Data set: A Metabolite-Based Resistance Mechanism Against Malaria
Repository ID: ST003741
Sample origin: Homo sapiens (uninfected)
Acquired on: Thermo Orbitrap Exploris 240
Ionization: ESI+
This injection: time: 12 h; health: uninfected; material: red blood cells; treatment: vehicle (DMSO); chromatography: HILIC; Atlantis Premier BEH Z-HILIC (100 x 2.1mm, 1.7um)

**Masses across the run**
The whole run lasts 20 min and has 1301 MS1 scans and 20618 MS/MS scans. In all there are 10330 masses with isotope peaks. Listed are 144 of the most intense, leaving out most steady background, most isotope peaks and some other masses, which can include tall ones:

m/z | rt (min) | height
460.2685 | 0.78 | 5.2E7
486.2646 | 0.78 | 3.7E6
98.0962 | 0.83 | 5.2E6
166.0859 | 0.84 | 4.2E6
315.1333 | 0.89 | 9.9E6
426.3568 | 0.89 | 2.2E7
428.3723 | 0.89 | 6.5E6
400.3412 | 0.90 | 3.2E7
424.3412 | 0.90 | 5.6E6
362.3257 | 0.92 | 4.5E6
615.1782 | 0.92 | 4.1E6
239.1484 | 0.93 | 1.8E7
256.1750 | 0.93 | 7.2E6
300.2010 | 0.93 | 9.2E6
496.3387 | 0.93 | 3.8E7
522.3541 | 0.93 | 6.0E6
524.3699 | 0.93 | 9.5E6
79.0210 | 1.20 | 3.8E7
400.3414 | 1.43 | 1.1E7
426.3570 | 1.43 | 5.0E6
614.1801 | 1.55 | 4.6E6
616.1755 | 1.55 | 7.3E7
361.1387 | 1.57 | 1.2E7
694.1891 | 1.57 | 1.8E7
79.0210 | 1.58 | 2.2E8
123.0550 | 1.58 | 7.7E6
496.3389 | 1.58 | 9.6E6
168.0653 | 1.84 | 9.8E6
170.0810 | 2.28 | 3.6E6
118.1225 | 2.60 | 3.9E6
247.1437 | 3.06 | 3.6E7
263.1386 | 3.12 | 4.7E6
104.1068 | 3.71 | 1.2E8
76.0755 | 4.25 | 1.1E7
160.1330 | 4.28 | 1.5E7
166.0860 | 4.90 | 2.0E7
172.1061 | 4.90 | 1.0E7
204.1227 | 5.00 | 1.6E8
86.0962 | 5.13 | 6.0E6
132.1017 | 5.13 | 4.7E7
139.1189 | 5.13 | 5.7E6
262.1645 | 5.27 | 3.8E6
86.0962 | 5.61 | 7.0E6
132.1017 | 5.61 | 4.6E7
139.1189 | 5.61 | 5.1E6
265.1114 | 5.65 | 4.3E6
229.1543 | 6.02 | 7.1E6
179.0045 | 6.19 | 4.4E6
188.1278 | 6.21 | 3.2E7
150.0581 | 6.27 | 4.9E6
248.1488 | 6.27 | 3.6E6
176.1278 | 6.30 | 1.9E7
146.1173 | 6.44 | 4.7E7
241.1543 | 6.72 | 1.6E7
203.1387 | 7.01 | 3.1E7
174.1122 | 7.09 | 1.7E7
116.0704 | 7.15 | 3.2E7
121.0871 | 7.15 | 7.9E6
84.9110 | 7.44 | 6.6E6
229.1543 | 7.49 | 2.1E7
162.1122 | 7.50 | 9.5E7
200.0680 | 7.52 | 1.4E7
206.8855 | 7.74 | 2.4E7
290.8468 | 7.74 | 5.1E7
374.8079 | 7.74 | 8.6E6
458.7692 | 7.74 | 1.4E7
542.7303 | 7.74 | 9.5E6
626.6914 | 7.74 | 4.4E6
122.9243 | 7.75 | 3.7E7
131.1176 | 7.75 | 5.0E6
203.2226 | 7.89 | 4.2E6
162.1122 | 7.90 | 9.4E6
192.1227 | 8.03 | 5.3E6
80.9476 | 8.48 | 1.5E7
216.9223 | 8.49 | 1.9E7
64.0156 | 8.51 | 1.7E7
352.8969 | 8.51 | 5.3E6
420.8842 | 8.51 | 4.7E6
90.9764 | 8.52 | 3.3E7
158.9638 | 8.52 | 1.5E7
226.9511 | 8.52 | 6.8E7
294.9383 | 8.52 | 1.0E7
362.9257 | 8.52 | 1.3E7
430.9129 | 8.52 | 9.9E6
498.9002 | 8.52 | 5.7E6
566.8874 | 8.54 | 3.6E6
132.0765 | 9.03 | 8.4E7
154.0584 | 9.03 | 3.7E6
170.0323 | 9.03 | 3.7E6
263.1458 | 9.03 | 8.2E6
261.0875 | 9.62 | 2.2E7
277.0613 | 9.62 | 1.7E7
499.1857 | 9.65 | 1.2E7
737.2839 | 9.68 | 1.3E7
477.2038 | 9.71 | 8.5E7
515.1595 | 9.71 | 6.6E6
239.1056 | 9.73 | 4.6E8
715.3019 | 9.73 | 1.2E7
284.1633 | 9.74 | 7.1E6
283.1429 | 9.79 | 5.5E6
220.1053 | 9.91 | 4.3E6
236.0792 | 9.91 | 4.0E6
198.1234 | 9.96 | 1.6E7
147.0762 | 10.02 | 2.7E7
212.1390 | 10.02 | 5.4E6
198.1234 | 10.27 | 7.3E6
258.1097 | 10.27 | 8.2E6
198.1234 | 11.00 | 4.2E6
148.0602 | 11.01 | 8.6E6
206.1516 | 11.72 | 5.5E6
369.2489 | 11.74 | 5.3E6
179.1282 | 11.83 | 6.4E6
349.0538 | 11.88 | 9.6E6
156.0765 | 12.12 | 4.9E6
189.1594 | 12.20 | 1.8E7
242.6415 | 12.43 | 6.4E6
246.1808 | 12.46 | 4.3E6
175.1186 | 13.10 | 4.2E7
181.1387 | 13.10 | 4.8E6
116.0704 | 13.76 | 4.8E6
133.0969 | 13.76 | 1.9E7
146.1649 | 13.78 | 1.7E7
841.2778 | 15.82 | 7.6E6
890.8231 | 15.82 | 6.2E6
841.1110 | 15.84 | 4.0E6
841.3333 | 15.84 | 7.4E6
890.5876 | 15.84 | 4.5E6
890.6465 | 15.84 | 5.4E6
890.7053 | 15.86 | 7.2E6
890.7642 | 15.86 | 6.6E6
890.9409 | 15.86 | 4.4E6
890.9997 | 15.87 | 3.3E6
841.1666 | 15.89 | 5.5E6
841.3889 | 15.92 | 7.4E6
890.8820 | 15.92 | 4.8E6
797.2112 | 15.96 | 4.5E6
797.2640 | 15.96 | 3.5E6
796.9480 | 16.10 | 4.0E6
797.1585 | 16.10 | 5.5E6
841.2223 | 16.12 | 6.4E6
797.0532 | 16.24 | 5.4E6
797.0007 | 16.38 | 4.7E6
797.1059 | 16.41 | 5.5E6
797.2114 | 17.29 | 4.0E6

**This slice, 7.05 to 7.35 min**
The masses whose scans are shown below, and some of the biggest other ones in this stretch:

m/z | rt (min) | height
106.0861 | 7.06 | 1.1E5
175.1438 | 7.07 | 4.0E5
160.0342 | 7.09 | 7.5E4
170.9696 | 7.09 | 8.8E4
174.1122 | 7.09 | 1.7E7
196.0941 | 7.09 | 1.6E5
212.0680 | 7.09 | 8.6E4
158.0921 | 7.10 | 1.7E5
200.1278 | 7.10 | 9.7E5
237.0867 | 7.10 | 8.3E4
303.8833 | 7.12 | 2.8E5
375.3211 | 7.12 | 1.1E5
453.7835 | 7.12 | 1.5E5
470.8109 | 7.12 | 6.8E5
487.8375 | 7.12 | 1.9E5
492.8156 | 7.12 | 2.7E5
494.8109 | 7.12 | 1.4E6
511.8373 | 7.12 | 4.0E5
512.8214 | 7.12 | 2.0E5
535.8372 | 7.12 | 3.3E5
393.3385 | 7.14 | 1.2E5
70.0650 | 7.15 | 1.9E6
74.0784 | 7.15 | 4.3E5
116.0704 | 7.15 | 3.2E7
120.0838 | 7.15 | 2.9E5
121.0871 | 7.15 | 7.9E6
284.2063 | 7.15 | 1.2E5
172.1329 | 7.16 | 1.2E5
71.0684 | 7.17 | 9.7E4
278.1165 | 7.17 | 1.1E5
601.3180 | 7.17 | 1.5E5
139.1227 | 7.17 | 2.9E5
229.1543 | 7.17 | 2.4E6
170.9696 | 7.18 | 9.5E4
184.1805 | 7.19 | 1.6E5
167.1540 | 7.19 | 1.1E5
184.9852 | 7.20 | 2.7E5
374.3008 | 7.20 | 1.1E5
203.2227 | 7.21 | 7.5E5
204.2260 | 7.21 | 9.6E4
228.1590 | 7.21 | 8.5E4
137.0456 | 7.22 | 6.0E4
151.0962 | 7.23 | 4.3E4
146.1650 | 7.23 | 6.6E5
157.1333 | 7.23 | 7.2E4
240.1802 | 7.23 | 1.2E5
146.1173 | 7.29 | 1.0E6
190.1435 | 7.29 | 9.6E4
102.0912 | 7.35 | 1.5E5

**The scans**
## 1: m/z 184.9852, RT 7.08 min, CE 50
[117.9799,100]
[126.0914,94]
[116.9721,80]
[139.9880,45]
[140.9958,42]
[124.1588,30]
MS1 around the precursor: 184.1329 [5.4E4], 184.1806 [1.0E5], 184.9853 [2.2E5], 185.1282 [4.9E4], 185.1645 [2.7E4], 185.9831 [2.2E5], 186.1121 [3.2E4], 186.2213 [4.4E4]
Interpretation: Likely inorganic or metal-containing ion. A better scan would help confirm this. Estimated probability 0.78.

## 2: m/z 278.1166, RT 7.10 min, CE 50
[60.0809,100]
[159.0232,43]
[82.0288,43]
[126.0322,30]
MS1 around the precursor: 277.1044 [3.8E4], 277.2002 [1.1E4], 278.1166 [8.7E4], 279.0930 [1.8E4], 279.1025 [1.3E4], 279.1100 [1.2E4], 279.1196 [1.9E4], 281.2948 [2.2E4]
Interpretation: The ion is C10H20N3O4S+. A better scan would help confirm this. Estimated probability 0.93.
Peak assignments:
60.0809: C3H10N+
82.0288: C4H4NO+

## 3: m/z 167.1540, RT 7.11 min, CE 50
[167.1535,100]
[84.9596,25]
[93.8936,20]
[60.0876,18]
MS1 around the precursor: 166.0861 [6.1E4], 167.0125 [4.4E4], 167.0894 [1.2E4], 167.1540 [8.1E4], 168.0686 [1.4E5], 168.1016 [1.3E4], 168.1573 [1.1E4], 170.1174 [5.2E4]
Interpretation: Ion formula probably C10H19N2+.

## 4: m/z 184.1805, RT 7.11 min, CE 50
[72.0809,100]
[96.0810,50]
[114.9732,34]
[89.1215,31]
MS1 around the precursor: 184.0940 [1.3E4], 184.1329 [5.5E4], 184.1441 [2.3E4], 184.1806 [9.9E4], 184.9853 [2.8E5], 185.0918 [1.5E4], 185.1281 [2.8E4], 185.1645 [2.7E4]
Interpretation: Ion C10H22N3+, likely [M+H]+ of C10H21N3; structure open. Estimated probability 0.79. The spectrum may be mixed.
Peak assignments:
72.0809: C4H10N+
96.0810: C6H10N+ (loss of C4H12N2)

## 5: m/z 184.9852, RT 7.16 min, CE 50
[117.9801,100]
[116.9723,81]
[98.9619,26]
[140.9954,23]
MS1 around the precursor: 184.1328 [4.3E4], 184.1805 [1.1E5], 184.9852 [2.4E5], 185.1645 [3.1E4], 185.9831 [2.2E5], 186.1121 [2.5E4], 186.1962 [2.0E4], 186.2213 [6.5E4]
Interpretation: Likely inorganic or metal-containing ion. Estimated probability 0.65.

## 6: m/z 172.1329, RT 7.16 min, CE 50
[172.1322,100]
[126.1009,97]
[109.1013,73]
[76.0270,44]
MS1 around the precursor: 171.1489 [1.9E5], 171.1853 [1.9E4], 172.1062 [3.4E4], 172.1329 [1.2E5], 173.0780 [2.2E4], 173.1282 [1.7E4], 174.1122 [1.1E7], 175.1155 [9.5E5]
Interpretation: Ion formula probably C9H18NO2+.

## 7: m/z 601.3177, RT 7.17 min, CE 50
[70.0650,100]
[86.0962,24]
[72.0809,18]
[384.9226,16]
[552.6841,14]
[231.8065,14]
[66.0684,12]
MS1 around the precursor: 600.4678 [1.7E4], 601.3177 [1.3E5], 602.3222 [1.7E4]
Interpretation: Ion C26H45N6O10+, likely [M+H]+ of C26H44N6O10; structure open. A better scan would help confirm this. Estimated probability 0.92.
Peak assignments:
70.0650: C4H8N+
72.0809: C4H10N+
86.0962: C5H12N+

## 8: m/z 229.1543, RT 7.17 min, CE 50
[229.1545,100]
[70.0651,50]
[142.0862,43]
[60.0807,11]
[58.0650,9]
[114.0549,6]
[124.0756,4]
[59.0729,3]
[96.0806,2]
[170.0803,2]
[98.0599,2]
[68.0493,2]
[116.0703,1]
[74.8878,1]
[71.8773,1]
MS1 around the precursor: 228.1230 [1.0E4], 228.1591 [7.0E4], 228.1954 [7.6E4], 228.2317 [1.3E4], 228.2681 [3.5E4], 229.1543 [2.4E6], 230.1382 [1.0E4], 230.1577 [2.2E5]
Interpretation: Likely Tmap, CC(C(=O)N1CCCC1C(=O)[O-])[N+](C)(C)C (C11H21N2O3, [M]+). Estimated probability 0.70.
Peak assignments:
58.0650: C3H8N+
60.0807: C3H10N+ protonated trimethylamine
70.0651: C4H8N+ pyrrolinium (proline/pyrrolidine immonium)
96.0806: C6H10N+
114.0549: C5H8NO2+
124.0756: C7H10NO+
142.0862: C7H12NO2+ (loss of C4H9NO)
229.1545: C11H21N2O3+ precursor
Chance of each structure for C11H20N2O3 [M]+:
Tmap, CC(C(=O)N1CCCC1C(=O)[O-])[N+](C)(C)C: 70%
other: 30%

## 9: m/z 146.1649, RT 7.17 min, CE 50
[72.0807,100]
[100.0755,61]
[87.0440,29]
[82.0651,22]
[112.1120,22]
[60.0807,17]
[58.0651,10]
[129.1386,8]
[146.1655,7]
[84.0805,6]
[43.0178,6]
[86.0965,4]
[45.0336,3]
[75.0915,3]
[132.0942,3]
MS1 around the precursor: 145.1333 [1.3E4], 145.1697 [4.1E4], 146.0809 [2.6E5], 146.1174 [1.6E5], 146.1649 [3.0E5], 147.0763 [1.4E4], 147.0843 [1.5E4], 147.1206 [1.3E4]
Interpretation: C7H19N3, seen as [M+H]+; assigned to spermidine, NCCCCNCCCN. The spectrum may be mixed.

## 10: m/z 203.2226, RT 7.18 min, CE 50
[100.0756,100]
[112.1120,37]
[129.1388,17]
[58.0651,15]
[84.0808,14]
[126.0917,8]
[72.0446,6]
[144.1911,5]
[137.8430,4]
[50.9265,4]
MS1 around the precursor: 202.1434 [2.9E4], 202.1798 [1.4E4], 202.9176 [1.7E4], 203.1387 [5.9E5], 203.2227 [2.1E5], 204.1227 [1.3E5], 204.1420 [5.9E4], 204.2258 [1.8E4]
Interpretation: The ion is C10H27N4+. A better scan would help confirm this. The spectrum may be mixed.

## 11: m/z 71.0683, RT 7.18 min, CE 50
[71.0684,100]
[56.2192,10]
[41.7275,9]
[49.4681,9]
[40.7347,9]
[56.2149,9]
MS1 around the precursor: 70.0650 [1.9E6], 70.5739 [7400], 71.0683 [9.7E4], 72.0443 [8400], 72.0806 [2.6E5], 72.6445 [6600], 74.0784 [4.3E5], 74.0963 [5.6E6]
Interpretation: Ion formula probably C4H8N+. What was isolated is the M+1 isotope of that ion.

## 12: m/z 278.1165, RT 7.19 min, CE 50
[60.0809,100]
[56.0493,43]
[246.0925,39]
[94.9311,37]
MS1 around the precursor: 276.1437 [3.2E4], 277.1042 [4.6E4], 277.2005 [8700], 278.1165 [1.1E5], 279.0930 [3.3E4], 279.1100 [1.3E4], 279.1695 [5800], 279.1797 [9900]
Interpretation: The ion is C10H20N3O4S+. A better scan would help confirm this. Estimated probability 0.93.
Peak assignments:
56.0493: C3H6N+
60.0809: C3H10N+

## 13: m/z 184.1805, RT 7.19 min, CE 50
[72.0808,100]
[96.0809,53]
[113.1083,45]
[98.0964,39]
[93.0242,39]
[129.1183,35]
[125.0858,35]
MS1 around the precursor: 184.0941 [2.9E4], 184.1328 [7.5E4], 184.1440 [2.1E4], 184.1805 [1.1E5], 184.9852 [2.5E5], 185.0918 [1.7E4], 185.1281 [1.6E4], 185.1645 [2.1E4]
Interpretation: The ion is C10H22N3+. A better scan would help confirm this. Estimated probability 0.98. The spectrum may be mixed.
Peak assignments:
72.0808: C4H10N+
96.0809: C6H10N+ (loss of C4H12N2)
98.0964: C6H12N+ (loss of C4H10N2)

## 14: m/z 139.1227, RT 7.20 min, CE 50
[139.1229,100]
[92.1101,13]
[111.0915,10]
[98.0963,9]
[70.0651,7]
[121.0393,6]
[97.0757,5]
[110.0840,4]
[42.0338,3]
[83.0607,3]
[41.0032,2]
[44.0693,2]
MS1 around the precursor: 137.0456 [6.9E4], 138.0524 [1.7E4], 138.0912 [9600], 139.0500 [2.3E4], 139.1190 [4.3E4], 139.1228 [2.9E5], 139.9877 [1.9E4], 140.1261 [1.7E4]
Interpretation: The ion is C8H15N2+. Estimated probability 1.00.
Peak assignments:
42.0338: C2H4N+ (loss of C6H11N)
70.0651: C4H8N+ (loss of C4H7N)
83.0607: C4H7N2+ (loss of C4H8)
97.0757: C5H9N2+ (loss of C3H6)
98.0963: C6H12N+ (loss of C2H3N)
111.0915: C6H11N2+ (loss of C2H4)
139.1229: C8H15N2+ precursor

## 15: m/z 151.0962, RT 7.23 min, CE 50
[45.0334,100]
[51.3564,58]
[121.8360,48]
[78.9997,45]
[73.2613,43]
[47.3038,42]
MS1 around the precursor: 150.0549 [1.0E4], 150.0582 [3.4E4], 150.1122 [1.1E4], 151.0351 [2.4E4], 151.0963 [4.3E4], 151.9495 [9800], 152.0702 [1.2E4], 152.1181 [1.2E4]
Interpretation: Ion C6H15O4+, likely [M+H]+ of C6H14O4; structure open. Some main peaks are unassigned, so the spectrum may be mixed.

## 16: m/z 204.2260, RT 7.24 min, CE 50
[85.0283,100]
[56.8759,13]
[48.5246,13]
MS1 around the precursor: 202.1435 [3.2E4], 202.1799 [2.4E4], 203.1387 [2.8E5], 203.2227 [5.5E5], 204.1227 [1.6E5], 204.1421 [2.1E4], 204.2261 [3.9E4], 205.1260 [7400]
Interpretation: Ion formula probably C10H27N4+. What was isolated is the M+1 isotope of that ion. The spectrum may be mixed.

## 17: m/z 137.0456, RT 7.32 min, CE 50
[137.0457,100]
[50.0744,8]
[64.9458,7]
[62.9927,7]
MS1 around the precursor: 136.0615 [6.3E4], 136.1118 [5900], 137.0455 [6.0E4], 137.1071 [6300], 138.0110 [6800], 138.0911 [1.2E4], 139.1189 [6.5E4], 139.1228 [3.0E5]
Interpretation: Ion formula probably C5H5N4O+.

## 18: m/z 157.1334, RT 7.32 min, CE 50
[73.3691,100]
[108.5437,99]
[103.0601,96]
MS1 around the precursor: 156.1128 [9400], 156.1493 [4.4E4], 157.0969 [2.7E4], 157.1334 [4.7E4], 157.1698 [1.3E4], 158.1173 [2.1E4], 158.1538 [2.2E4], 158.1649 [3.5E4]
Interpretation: The ion is C8H17N2O+. A better scan would help confirm this. The spectrum may be mixed.

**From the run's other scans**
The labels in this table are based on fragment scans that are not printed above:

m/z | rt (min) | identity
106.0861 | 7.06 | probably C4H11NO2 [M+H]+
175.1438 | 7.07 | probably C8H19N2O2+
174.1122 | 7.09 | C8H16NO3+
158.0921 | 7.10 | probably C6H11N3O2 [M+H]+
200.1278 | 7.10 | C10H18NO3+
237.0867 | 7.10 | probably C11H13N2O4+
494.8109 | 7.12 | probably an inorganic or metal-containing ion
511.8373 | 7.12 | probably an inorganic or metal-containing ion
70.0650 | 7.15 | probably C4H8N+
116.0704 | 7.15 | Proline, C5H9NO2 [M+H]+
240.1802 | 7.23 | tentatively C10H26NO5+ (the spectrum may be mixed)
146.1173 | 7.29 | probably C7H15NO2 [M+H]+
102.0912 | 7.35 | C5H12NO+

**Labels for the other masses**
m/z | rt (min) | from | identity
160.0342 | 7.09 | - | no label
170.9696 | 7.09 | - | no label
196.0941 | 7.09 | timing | probably [M+Na]+ of the molecule that gives 174.1122 (C8H15NO3)
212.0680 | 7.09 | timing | probably [M+K]+ of the molecule that gives 174.1122 (C8H15NO3)
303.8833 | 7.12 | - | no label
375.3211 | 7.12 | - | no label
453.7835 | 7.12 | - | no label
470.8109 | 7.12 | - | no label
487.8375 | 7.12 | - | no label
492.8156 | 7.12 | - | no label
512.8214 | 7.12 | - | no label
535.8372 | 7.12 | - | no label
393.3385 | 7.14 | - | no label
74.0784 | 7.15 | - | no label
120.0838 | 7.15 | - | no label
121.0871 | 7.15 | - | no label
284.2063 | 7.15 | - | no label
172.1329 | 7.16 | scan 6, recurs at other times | tentatively C9H18NO2+ (perhaps background, or a peak's tail)
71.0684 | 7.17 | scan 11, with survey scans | probably an isotope peak of 70.0650
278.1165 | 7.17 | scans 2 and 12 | probably C10H20N3O4S+
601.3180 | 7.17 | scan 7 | probably C26H44N6O10 [M+H]+
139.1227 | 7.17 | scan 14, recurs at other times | C8H15N2+ (perhaps background, or a peak's tail)
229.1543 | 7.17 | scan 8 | likely Tmap, C11H21N2O3 [M]+
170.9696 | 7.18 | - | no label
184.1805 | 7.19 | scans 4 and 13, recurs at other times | probably C10H21N3 [M+H]+ (the spectrum may be mixed) (perhaps background, or a peak's tail)
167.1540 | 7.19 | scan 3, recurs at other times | tentatively C10H19N2+ (perhaps background, or a peak's tail)
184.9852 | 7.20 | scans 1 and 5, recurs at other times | probably an inorganic or metal-containing ion (perhaps background, or a peak's tail)
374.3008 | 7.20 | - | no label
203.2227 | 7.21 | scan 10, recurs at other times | probably C10H27N4+ (the spectrum may be mixed) (perhaps background, or a peak's tail)
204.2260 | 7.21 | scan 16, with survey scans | probably an isotope peak of 203.2227
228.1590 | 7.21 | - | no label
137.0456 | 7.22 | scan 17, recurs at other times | tentatively C5H5N4O+ (perhaps background, or a peak's tail)
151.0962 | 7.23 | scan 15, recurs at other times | probably C6H14O4 [M+H]+ (the spectrum may be mixed) (perhaps background, or a peak's tail)
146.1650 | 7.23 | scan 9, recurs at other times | likely spermidine, C7H19N3 [M+H]+ (the spectrum may be mixed) (perhaps background, or a peak's tail)
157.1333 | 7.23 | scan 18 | probably C8H17N2O+ (the spectrum may be mixed)
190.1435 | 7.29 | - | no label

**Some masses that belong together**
- At 7.09 min, 3 masses probably come from one molecule, C8H15NO3: 174.1122 [M+H]+, 196.0941 [M+Na]+ and 212.0680 [M+K]+.